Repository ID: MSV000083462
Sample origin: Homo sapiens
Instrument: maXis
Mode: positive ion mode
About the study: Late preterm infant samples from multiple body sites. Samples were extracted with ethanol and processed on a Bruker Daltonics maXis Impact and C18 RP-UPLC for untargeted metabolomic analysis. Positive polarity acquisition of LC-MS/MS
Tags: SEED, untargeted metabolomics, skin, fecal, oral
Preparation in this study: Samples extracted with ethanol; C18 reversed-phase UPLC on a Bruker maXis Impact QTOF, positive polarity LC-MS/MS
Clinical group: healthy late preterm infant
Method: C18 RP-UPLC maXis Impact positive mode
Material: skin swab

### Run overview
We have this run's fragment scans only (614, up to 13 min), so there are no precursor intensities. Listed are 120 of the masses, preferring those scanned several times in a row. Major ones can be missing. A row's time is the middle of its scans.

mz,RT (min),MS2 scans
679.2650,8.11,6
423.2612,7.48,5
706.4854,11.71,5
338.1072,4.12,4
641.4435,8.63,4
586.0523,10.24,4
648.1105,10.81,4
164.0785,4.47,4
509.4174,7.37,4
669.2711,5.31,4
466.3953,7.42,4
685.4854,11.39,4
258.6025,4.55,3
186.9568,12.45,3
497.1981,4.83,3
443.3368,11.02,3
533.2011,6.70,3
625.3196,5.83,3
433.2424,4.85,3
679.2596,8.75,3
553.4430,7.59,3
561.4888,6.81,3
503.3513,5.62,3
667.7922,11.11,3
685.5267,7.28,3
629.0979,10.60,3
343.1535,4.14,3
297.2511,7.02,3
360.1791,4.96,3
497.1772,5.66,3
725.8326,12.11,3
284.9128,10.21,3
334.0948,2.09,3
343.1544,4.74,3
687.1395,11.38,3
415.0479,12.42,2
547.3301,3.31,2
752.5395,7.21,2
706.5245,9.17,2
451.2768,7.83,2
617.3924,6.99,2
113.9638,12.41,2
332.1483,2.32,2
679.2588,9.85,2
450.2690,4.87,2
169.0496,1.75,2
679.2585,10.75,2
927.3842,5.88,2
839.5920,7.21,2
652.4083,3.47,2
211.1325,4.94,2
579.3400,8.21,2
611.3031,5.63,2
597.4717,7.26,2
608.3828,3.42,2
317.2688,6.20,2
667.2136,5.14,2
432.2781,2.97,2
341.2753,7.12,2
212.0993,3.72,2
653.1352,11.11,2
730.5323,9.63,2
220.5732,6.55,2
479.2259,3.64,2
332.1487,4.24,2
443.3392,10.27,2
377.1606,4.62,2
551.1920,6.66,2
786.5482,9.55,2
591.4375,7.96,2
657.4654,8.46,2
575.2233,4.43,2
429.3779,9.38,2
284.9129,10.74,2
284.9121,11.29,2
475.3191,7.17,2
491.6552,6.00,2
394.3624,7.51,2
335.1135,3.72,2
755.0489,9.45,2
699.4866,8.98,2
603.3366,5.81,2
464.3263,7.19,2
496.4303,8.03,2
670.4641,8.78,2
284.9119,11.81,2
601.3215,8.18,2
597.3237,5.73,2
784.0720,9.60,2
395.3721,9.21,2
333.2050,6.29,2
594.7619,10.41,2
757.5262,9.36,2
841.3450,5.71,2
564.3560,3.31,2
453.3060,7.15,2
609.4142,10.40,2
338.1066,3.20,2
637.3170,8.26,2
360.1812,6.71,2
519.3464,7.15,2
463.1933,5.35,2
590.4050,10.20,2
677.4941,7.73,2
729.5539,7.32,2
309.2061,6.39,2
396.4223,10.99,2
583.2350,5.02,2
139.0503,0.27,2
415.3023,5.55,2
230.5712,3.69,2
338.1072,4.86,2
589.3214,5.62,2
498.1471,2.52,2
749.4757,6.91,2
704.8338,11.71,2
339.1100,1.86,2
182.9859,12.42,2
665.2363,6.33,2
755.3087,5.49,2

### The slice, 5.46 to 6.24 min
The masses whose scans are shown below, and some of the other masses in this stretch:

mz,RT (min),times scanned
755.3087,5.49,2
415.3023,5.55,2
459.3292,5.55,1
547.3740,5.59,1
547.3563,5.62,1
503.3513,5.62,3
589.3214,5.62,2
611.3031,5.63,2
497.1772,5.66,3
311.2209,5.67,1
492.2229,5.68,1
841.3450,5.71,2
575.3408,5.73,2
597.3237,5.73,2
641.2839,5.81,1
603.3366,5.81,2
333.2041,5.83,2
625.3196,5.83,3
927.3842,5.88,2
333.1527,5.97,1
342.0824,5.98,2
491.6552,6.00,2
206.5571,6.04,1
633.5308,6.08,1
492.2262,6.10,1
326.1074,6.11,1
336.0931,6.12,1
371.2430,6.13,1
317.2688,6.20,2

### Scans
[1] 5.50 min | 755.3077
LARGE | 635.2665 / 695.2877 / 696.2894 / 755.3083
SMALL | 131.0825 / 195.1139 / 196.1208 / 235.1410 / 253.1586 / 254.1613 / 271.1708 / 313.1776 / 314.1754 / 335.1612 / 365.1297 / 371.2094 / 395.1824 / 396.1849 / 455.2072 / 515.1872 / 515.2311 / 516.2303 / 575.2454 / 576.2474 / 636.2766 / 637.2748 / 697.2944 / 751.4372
Best ion formula, uncertain: C34H52NaO17+.
Peak assignments:
575.2454: C28H40NaO11+
695.2877: C32H48NaO15+ loss of C2H4O2
755.3083: C34H52NaO17+ precursor

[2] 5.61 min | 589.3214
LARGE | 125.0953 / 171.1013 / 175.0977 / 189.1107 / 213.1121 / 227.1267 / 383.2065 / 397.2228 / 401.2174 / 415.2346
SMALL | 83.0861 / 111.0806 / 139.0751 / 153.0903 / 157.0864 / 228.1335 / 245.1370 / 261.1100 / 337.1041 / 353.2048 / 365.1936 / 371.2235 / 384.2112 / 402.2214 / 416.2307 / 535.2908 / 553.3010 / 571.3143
Best ion formula, uncertain: C29H49O12+.
Peak assignments:
83.0861: C6H11+
111.0806: C7H11O+
125.0953: C8H13O+
139.0751: C8H11O2+
153.0903: C9H13O2+
157.0864: C8H13O3+
171.1013: C9H15O3+
175.0977: C8H15O4+
189.1107: C9H17O4+
213.1121: C11H17O4+
227.1267: C12H19O4+
245.1370: C12H21O5+
261.1100: C15H17O4+
365.1936: C20H29O6+
383.2065: C20H31O7+
397.2228: C21H33O7+
401.2174: C20H33O8+
415.2346: C21H35O8+
535.2908: C29H43O9+ loss of 3 H2O
553.3010: C29H45O10+ loss of 2 H2O
571.3143: C29H47O11+ loss of H2O

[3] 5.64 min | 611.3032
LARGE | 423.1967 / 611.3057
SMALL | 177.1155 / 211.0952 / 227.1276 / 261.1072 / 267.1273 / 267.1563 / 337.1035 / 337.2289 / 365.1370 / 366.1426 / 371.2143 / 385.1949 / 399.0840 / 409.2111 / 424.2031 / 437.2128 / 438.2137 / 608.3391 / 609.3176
Best ion formula, uncertain: C29H48NaO12+.
Peak assignments:
261.1072: C13H18NaO4+
267.1563: C13H24NaO4+
385.1949: C21H30NaO5+
409.2111: C18H33O10+
423.1967: C20H32NaO8+
611.3057: C29H48NaO12+ precursor

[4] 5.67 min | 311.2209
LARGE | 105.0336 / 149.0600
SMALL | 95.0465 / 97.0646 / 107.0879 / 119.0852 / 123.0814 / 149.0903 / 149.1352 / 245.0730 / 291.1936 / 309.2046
Likely formula C18H30O4 ([M+H]+, ion C18H31O4+).
Peak assignments:
97.0646: C6H9O+
105.0336: C7H5O+
119.0852: C9H11+
123.0814: C8H11O+
149.0600: C9H9O2+

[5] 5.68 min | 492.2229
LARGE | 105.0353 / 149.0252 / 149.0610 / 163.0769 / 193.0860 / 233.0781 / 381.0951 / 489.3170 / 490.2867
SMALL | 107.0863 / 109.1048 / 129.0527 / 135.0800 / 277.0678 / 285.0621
Likely formula C25H30O9 ([M+NH4]+, ion C25H34NO9+). Likely class: Benzene and substituted derivatives. Another ion of the same compound would help confirm this.
Peak assignments:
105.0353: C7H5O+
107.0863: C8H11+
135.0800: C9H11O+
149.0252: C8H5O3+
149.0610: C9H9O2+
163.0769: C10H11O2+
193.0860: C11H13O3+
285.0621: C12H13O8+

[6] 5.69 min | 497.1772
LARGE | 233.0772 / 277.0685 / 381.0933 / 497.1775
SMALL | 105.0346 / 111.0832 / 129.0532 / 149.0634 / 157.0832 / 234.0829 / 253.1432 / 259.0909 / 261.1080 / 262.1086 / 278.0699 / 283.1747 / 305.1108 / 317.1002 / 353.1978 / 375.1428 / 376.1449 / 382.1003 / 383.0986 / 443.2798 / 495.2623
Appears at about the same time as scan 5, and together they fit one molecule, C25H30O9, as [M+NH4]+ there and [M+Na]+ here. The ion is then C25H30NaO9+.
Peak assignments:
105.0346: C7H5O+
157.0832: C6H14NaO3+
233.0772: C11H14NaO4+
261.1080: C13H18NaO4+
381.0933: C19H18NaO7+
497.1775: C25H30NaO9+ precursor

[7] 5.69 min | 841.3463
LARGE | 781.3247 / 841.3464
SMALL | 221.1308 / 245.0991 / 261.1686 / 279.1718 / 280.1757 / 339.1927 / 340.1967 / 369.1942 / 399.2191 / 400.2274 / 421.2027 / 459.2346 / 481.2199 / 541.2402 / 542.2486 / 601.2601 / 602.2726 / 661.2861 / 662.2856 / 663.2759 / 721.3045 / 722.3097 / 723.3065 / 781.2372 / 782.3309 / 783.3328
Losses from the precursor: C2H4O2 to 781.3247, C6H12O6 to 661.2861. No formula scored well. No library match.

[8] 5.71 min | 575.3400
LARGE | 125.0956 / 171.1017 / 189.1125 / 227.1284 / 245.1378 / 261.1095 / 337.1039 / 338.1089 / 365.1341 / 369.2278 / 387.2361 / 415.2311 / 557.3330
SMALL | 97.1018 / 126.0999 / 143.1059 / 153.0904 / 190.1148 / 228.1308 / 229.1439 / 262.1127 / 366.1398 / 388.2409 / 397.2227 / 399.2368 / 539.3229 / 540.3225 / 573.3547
Best ion formula, uncertain: C29H51O11+.
Peak assignments:
97.1018: C7H13+
125.0956: C8H13O+
143.1059: C8H15O2+
153.0904: C9H13O2+
171.1017: C9H15O3+
189.1125: C9H17O4+
227.1284: C12H19O4+
229.1439: C12H21O4+
245.1378: C12H21O5+
369.2278: C20H33O6+
387.2361: C20H35O7+
397.2227: C21H33O7+
399.2368: C21H35O7+
415.2311: C21H35O8+
539.3229: C29H47O9+ loss of 2 H2O
557.3330: C29H49O10+ loss of H2O

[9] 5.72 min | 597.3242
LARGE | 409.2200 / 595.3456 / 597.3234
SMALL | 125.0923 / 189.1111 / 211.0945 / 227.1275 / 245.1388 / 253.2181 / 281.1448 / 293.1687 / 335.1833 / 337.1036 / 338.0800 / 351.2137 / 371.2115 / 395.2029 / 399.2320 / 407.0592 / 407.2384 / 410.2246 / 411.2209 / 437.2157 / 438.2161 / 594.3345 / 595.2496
Composition C29H50NaO11+; not identified further. This scan alone may not settle the call.
Peak assignments:
125.0923: C6H14NaO+
189.1111: C9H17O4+
253.2181: C16H29O2+
371.2115: C19H31O7+
399.2320: C19H36NaO7+
407.2384: C21H36NaO6+
411.2209: C18H35O10+
437.2157: C21H34NaO8+
597.3234: C29H50NaO11+ precursor

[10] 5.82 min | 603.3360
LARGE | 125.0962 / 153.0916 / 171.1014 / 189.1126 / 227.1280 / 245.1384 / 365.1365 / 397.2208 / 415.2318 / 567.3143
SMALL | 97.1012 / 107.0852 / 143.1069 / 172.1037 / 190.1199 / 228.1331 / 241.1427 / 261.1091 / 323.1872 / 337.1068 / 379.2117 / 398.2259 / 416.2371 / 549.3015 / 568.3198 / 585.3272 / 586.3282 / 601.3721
Best ion formula, uncertain: C30H51O12+.
Peak assignments:
97.1012: C7H13+
107.0852: C8H11+
125.0962: C8H13O+
143.1069: C8H15O2+
153.0916: C9H13O2+
171.1014: C9H15O3+
189.1126: C9H17O4+
227.1280: C12H19O4+
245.1384: C12H21O5+
323.1872: C18H27O5+
379.2117: C21H31O6+
397.2208: C21H33O7+
415.2318: C21H35O8+
549.3015: C30H45O9+ loss of 3 H2O
567.3143: C30H47O10+ loss of 2 H2O
585.3272: C30H49O11+ loss of H2O

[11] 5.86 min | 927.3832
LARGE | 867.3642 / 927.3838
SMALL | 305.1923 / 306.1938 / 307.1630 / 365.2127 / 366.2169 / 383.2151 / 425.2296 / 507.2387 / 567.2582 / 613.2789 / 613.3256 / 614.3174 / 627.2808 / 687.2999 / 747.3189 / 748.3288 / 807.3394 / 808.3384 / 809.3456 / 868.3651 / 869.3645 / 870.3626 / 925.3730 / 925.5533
Losses from the precursor: C2H4O2 to 867.3642, C6H12O6 to 747.3189. No formula scored well. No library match.

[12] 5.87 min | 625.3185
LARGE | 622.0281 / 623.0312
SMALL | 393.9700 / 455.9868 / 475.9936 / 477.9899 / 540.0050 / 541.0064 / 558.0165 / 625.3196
Best ion formula, uncertain: C30H50NaO12+. This scan alone may not settle the call. Some main peaks are unassigned, so the spectrum may be mixed.

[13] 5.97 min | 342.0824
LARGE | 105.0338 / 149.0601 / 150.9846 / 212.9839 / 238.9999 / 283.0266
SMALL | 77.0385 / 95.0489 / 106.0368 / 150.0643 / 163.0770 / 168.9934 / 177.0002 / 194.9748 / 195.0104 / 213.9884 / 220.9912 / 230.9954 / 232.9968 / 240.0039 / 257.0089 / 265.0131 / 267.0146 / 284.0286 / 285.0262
Reads as calcium adduct ion (CaC17H19N2OCl+).

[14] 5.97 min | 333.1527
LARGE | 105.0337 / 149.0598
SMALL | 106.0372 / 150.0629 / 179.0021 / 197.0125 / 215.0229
[M+NH4]+ of C18H18O5; best candidate, uncertain: Diethylene glycol dibenzoate, O=C(OCCOCCOC(=O)c1ccccc1)c1ccccc1. What was isolated is the M+1 isotope of that ion.

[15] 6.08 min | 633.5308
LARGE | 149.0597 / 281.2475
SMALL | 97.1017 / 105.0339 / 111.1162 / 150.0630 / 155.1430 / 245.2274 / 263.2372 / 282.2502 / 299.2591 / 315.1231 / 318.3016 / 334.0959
Best ion formula, uncertain: C36H73O8+. This scan alone may not settle the call.
Peak assignments:
149.0597: C9H9O2+
245.2274: C18H29+
263.2372: C18H31O+
281.2475: C18H33O2+
299.2591: C18H35O3+

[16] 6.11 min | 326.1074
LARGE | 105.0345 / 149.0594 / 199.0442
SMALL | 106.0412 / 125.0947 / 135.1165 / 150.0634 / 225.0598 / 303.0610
Ranked ion formulas (unconfirmed): C15H20NO5S+, score 0.22; C16H22ClNO2P+, score 0.09. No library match.

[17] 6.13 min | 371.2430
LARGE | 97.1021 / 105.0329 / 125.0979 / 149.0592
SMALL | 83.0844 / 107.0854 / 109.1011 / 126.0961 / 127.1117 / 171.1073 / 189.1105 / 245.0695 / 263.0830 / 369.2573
Best ion formula, uncertain: C20H35O6+. Another ion of the same compound would help confirm this.
Peak assignments:
83.0844: C6H11+
97.1021: C7H13+
105.0329: C7H5O+
107.0854: C8H11+
109.1011: C8H13+
125.0979: C8H13O+
127.1117: C8H15O+
149.0592: C9H9O2+
189.1105: C9H17O4+

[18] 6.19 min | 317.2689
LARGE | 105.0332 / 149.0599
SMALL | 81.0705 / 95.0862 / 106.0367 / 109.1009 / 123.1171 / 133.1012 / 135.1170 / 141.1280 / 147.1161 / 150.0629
Likely formula C18H36O4 ([M+H]+, ion C18H37O4+).

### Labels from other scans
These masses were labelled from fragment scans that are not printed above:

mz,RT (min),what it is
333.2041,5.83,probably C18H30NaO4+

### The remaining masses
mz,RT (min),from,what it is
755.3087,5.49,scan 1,tentatively C34H52NaO17+
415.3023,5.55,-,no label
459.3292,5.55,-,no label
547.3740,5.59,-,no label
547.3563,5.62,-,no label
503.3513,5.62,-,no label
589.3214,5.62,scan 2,tentatively C29H49O12+
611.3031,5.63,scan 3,tentatively C29H48NaO12+
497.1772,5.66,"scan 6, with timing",probably [M+Na]+ of the molecule that gives 492.2229 (C25H30O9)
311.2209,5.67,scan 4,probably C18H30O4 [M+H]+
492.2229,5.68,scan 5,probably C25H30O9 [M+NH4]+
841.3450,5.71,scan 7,no label
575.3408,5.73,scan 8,tentatively C29H51O11+
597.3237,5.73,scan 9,probably C29H50NaO11+
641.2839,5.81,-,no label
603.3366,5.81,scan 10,tentatively C30H51O12+
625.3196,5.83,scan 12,tentatively C30H50NaO12+ (the spectrum may be mixed)
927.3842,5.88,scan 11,no label
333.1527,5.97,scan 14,perhaps an isotope peak of C18H22NO5+
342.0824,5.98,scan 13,probably a calcium adduct ion
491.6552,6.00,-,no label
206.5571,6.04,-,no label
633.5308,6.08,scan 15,tentatively C36H73O8+
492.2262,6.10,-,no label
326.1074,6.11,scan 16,no label
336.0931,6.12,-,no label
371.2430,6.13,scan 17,tentatively C20H35O6+
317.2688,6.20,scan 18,probably C18H36O4 [M+H]+

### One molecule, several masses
- At 5.68 min, 2 masses probably come from one molecule, C25H30O9: 492.2229 [M+NH4]+ and 497.1772 [M+Na]+.